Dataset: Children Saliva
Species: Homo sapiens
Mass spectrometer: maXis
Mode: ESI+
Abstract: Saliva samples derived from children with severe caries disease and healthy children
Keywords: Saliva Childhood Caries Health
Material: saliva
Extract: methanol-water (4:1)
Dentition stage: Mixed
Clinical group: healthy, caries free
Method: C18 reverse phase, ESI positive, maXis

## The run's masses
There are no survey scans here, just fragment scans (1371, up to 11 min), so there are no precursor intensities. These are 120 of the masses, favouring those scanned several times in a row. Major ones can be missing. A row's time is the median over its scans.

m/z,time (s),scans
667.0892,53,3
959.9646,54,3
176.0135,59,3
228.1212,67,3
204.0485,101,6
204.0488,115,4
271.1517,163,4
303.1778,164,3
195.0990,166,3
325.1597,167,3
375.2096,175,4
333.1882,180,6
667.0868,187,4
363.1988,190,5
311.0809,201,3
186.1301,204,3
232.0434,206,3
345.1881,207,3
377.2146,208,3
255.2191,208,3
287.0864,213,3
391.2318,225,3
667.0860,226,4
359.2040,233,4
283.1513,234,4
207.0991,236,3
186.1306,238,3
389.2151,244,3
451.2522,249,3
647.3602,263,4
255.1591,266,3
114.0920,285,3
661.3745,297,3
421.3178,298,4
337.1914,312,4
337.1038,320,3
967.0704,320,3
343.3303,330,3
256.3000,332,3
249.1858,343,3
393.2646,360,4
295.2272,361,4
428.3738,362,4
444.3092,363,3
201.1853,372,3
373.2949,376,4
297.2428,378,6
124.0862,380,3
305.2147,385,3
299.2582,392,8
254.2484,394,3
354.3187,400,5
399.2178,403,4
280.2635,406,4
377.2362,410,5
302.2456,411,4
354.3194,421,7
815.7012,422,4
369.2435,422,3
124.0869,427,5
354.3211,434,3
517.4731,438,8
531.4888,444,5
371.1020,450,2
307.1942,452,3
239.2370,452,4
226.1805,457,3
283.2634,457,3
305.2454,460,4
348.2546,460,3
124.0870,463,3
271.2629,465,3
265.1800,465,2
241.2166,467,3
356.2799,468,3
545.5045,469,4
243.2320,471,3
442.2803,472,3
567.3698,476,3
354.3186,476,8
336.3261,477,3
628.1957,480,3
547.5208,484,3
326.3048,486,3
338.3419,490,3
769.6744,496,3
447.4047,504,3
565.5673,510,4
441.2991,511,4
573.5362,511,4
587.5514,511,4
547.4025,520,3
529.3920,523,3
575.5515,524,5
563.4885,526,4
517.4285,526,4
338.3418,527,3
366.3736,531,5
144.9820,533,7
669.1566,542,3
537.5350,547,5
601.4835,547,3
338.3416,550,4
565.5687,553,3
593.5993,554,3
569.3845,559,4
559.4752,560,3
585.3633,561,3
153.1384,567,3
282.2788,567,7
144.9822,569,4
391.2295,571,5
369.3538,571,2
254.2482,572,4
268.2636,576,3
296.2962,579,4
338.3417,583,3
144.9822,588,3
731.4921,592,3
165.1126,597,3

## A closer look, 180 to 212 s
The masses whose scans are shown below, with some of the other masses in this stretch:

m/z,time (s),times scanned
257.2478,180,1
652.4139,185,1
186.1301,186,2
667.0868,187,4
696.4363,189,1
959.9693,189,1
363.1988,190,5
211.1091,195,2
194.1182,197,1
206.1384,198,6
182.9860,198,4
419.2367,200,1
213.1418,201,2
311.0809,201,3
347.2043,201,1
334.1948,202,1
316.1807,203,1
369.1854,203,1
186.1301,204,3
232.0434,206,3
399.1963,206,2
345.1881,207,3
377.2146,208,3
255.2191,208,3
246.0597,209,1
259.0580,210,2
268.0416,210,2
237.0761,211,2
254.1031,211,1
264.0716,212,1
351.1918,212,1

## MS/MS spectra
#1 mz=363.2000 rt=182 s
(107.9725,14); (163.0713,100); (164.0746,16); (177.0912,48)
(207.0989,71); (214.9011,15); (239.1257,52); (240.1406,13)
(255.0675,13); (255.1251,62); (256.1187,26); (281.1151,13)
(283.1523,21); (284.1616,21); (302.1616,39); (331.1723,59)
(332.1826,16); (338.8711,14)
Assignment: C13H27N6O6+; most likely C13H26N6O6 as [M+H]+. No structure assigned. Likely class: Organonitrogen compounds. This scan alone may not settle the call.
Fragment ions:
- 163.0713 C5H11N2O4+
- 207.0989 C10H13N3O2+•
- 239.1257 C11H17N3O3+•
- 331.1723 C12H23N6O5+ (loss of CH4O)
Ranked candidates for C13H26N6O6 [M+H]+:
- COCN(CO)c1nc(N(CO)COC)nc(N(COC)COC)n1: 42%
- COCN(COC)c1nc(N(CO)CO)nc(N(COC)COC)n1: 8%
- COCN(CO)c1nc(N(COC)COC)nc(N(CO)C(C)O)n1: 3%
- not listed: 47%

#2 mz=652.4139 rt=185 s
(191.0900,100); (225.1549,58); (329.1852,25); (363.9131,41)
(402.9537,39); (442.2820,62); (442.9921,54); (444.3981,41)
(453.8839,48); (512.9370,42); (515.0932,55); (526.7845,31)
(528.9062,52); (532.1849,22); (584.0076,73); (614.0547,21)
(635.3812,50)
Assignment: Ion formula C28H62NO15+; adduct and structure open. This scan alone may not settle the call.

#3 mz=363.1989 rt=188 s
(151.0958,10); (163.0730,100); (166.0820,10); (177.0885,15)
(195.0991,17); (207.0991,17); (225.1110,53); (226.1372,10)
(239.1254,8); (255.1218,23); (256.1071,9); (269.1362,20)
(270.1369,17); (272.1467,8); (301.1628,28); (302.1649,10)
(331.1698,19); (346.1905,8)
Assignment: C13H27N6O6+; most likely C13H26N6O6 as [M+H]+. No structure assigned.
Fragment ions:
- 151.0958 C6H15O4+
- 163.0730 C6H7N6+
- 166.0820 C4H12N3O4+
- 177.0885 C7H9N6+
- 195.0991 C7H11N6O+
- 207.0991 C10H13N3O2+•
- 255.1218 C11H17N3O4+•
- 269.1362 C10H17N6O3+
- 301.1628 C11H21N6O4+ (loss of C2H6O2)
Ranked candidates for C13H26N6O6 [M+H]+:
- COCN(CO)c1nc(N(CO)COC)nc(N(COC)COC)n1: 51%
- COCN(COC)c1nc(N(CO)CO)nc(N(COC)COC)n1: 8%
- not listed: 41%

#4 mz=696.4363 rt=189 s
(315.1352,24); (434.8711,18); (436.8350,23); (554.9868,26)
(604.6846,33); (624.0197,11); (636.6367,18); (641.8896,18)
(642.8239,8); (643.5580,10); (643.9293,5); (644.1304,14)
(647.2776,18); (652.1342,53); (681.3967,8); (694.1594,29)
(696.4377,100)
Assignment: Ion formula C30H66NO16+; adduct and structure open. This scan alone may not settle the call. Some main peaks are unassigned, so the spectrum may be mixed.

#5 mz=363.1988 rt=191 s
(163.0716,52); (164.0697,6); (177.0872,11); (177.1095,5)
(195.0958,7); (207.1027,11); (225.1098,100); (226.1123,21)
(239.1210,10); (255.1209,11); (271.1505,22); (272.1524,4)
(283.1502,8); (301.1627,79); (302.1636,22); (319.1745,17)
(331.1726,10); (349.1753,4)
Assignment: C13H27N6O6+; most likely C13H26N6O6 as [M+H]+. No structure assigned.
Fragment ions:
- 164.0697 C9H10NO2+
- 225.1098 C10H15N3O3+•
- 255.1209 C11H17N3O4+•
- 271.1505 C10H19N6O3+ (loss of C3H8O3)
- 283.1502 C11H19N6O3+
- 301.1627 C11H21N6O4+ (loss of C2H6O2)
- 331.1726 C12H23N6O5+ (loss of CH4O)
Ranked candidates for C13H26N6O6 [M+H]+:
- COCN(CO)c1nc(N(CO)COC)nc(N(COC)COC)n1: 51%
- COCN(COC)c1nc(N(CO)CO)nc(N(COC)COC)n1: 8%
- not listed: 41%

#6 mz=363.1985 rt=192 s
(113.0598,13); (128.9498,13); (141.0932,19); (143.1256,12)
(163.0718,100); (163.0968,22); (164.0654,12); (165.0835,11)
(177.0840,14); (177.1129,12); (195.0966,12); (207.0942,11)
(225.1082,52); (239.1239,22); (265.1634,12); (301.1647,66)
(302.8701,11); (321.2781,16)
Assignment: C13H27N6O6+; most likely C13H26N6O6 as [M+H]+. No structure assigned. This scan alone may not settle the call.
Fragment ions:
- 113.0598 C6H9O2+
- 195.0966 C6H15N2O5+
- 225.1082 C7H17N2O6+
- 239.1239 C8H19N2O6+
Ranked candidates for C13H26N6O6 [M+H]+:
- COCN(CO)c1nc(N(CO)COC)nc(N(COC)COC)n1: 27%
- COCN(COC)c1nc(N(CO)CO)nc(N(COC)COC)n1: 15%
- COCN(CO)c1nc(N(COC)COC)nc(N(CO)C(C)O)n1: 5%
- COCN(COC)c1nc(N(COC)COC)nc(N(OC)OC)n1: 3%
- not listed: 50%

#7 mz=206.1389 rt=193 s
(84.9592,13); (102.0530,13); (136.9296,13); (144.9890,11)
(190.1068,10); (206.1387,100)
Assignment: Ion formula C9H20NO4+; adduct and structure open. This scan alone may not settle the call.

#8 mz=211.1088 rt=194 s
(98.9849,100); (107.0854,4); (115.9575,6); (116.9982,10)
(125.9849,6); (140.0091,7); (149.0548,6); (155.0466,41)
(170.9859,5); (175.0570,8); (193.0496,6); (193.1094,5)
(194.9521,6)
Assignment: C8H20O4P+; most likely C8H19O4P as [M+H]+. No structure assigned. Likely class: Organic phosphoric acids and derivatives.
Fragment ions:
- 98.9849 H4O4P+
- 107.0854 C8H11+
- 155.0466 C4H12O4P+ (loss of C4H8)
Ranked candidates for C8H19O4P [M+H]+:
- Di-n-butyl phosphate, CCCCOP(=O)(O)OCCCC: 44%
- not listed: 56%

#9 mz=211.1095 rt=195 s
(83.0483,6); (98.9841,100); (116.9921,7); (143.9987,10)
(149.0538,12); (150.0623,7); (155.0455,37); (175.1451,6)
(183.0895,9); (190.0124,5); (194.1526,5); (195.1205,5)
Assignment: Tentatively Di-n-butyl phosphate, CCCCOP(=O)(O)OCCCC (C8H19O4P, [M+H]+). Likely class: Organic phosphoric acids and derivatives.
Fragment ions:
- 83.0483 C5H7O+
- 98.9841 H4O4P+
Ranked candidates for C8H19O4P [M+H]+:
- Di-n-butyl phosphate, CCCCOP(=O)(O)OCCCC: 54%
- not listed: 46%

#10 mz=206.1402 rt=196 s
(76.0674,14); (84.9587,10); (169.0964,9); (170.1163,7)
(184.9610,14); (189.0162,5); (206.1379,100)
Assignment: Ion formula C9H20NO4+; adduct and structure open. This scan alone may not settle the call.

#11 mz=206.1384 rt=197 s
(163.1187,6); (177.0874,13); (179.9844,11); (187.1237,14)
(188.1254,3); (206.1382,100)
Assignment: Ion formula C9H20NO4+; adduct and structure open. This scan alone may not settle the call.

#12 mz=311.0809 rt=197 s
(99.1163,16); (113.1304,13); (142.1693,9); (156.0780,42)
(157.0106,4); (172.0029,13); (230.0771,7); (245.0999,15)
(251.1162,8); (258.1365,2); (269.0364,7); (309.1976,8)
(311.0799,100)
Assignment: Tentatively Sulfadimethoxine, COc1cc(NS(=O)(=O)c2ccc(N)cc2)nc(OC)n1 or a related isomer (C12H14N4O4S, [M+H]+).

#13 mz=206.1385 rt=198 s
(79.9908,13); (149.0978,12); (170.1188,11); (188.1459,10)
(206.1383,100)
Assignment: Ion formula C9H20NO4+; adduct and structure open. This scan alone may not settle the call.

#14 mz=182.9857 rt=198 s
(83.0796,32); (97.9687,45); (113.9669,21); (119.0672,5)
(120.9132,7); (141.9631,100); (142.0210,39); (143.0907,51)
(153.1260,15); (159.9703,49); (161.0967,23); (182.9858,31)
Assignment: Reads as inorganic or metal-containing ion. This scan alone may not settle the call.

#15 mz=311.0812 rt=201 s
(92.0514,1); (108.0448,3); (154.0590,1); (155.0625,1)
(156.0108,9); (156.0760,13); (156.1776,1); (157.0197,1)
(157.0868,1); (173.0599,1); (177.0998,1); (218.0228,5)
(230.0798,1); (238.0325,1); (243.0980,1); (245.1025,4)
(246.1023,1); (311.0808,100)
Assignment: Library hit: Sulfadimethoxine; C12H14N4O4S; [M+H]+; COc1cc(NS(=O)(=O)c2ccc(N)cc2)nc(OC)n1. (Benzenoids > Benzene and substituted derivatives).
Fragment ions:
- 108.0448 C6H6NO+
- 156.0108 C6H6NO2S+ from *S(=O)(=O)c1ccc(N)cc1
- 156.0760 C6H10N3O2+ from *Nc1cc(OC)nc(OC)n1
- 218.0228 C6H8N3O4S+ from *S(=O)(=O)Nc1cc(OC)nc(OC)n1
- 245.1025 C12H13N4O2+ (loss of H2O2S)
- 311.0808 C12H15N4O4S+ (precursor)

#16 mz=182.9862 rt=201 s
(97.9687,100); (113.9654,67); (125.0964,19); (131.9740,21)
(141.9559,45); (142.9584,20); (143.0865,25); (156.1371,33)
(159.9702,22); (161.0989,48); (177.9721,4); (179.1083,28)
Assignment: Reads as inorganic or metal-containing ion. This scan alone may not settle the call.

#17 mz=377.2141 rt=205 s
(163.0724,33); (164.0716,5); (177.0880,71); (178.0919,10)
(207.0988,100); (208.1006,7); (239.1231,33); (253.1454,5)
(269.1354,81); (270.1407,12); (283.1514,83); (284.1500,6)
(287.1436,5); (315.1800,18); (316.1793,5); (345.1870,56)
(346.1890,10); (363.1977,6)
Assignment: C14H28N6O6, [M+H]+: COCN(CO)c1nc(N(COC)COC)nc(N(COC)COC)n1 or an isomer (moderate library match).
Fragment ions:
- 163.0724 C6H7N6+
- 239.1231 C8H19N2O6+
- 269.1354 C12H19N3O4+•
- 283.1514 C11H19N6O3+

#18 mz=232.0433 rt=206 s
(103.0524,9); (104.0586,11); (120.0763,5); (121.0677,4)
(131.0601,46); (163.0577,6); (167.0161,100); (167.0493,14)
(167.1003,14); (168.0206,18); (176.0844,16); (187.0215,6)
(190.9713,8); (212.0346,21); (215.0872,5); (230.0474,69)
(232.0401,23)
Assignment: Ion formula probably C9H11FNO3S+. This scan alone may not settle the call. Some main peaks are unassigned, so the spectrum may be mixed.

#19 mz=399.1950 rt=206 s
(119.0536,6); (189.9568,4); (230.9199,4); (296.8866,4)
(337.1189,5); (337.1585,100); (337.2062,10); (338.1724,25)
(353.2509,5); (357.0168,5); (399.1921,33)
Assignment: Comes out with scan 17, and together they fit one molecule, C14H28N6O6, as [M+H]+ there and [M+Na]+ here. Likely COCN(CO)c1nc(N(COC)COC)nc(N(COC)COC)n1 (C14H28N6O6, [M+Na]+). Likely class: Organonitrogen compounds. This ion alone may not settle the call.
Fragment ions:
- 337.1585 C12H22N6NaO4+ (loss of C2H6O2)
- 399.1921 C14H28N6NaO6+ (precursor)

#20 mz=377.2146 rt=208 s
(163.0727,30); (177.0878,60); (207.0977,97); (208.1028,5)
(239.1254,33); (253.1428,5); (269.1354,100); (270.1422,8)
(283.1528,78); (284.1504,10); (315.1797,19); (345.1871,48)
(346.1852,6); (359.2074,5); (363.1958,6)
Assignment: Elutes with scan 19, and the two masses fit one molecule, C14H28N6O6, as [M+Na]+ there and [M+H]+ here. [M+H]+ of C14H28N6O6; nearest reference COCN(CO)c1nc(N(COC)COC)nc(N(COC)COC)n1, or a close isomer.
Fragment ions:
- 163.0727 C6H7N6+
- 239.1254 C11H17N3O3+•
- 269.1354 C12H19N3O4+•

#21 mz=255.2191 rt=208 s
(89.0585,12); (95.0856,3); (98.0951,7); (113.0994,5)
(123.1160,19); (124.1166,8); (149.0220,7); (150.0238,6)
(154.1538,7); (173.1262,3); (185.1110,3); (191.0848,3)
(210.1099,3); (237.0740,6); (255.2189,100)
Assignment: Not annotated.

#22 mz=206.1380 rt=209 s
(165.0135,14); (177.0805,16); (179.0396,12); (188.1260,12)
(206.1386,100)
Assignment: Ion formula C9H20NO4+; adduct and structure open. This scan alone may not settle the call.

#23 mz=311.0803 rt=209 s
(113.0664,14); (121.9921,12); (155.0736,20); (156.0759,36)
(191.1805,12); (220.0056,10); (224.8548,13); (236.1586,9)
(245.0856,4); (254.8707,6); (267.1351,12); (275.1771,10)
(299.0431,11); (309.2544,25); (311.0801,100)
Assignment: Tentatively Sulfadimethoxine, COc1cc(NS(=O)(=O)c2ccc(N)cc2)nc(OC)n1 or a related isomer (C12H14N4O4S, [M+H]+).

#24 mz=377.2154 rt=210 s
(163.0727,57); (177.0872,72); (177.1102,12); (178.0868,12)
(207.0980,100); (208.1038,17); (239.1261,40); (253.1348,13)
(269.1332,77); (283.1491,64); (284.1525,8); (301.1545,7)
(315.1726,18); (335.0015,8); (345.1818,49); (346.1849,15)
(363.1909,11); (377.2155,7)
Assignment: Comes out with scan 19, and the two masses fit one molecule, C14H28N6O6, as [M+Na]+ there and [M+H]+ here. Likely COCN(CO)c1nc(N(COC)COC)nc(N(COC)COC)n1 (C14H28N6O6, [M+H]+). Likely class: Organonitrogen compounds.
Fragment ions:
- 163.0727 C6H7N6+
- 178.0868 C10H12NO2+
- 377.2155 C14H29N6O6+ (precursor)
Ranked candidates for C14H28N6O6 [M+H]+:
- COCN(CO)c1nc(N(COC)COC)nc(N(COC)COC)n1: 77%
- COCN(COC)c1nc(N(COC)COC)nc(N(COC)OC)n1: 5%
- not listed: 18%

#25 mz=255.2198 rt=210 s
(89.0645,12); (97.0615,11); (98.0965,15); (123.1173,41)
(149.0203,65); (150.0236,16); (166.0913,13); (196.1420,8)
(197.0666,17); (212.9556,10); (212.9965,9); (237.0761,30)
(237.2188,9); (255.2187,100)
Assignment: Fragments with one fitting formula: 98.0965 C6H12N+.

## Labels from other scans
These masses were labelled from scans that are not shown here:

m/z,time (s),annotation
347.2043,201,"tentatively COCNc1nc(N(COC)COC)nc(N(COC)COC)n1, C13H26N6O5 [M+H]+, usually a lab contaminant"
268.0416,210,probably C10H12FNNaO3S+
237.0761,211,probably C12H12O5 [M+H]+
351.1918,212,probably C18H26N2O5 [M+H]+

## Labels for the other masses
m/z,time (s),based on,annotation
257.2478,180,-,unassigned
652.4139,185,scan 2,probably C28H62NO15+
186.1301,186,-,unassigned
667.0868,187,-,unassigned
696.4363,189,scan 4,probably C30H66NO16+ (the spectrum may be mixed)
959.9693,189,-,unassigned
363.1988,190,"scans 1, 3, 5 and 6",probably C13H26N6O6 [M+H]+
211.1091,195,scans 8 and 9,"tentatively Di-n-butyl phosphate, C8H19O4P [M+H]+, usually a lab contaminant"
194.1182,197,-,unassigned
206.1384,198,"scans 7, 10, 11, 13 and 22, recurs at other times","probably C9H20NO4+ (perhaps background, or a peak's tail)"
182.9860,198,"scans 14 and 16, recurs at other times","probably an inorganic or metal-containing ion (perhaps background, or a peak's tail)"
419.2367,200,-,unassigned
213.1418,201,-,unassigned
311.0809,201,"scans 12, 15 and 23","putatively Sulfadimethoxine, C12H14N4O4S [M+H]+, often an added standard"
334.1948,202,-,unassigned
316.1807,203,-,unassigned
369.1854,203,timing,"probably [M+Na]+ of the molecule that gives 347.2043 (tentatively COCNc1nc(N(COC)COC)nc(N(COC)COC)n1), usually a lab contaminant"
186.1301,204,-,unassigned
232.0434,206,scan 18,tentatively C9H11FNO3S+ (the spectrum may be mixed)
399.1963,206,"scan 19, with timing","probably [M+Na]+ of the molecule that gives 377.2146 (likely COCN(CO)c1nc(N(COC)COC)nc(N(COC)COC)n1), usually a lab contaminant"
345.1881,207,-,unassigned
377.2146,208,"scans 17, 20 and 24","likely COCN(CO)c1nc(N(COC)COC)nc(N(COC)COC)n1, C14H28N6O6 [M+H]+, usually a lab contaminant"
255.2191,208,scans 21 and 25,unassigned
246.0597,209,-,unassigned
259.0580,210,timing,probably [M+Na]+ of the molecule that gives 237.0761 (C12H12O5)
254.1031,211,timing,probably [M+NH4]+ of the molecule that gives 237.0761 (C12H12O5)
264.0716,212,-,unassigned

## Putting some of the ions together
- At 201 s, 2 masses probably come from one molecule, tentatively COCNc1nc(N(COC)COC)nc(N(COC)COC)n1 (C13H26N6O5), usually a lab contaminant: 347.2043 [M+H]+ and 369.1854 [M+Na]+.
- At 208 s, 2 masses probably come from one molecule, likely COCN(CO)c1nc(N(COC)COC)nc(N(COC)COC)n1 (C14H28N6O6), usually a lab contaminant: 377.2146 [M+H]+ and 399.1963 [M+Na]+.
- At 211 s, 3 masses probably come from one molecule, C12H12O5: 237.0761 [M+H]+, 259.0580 [M+Na]+ and 254.1031 [M+NH4]+.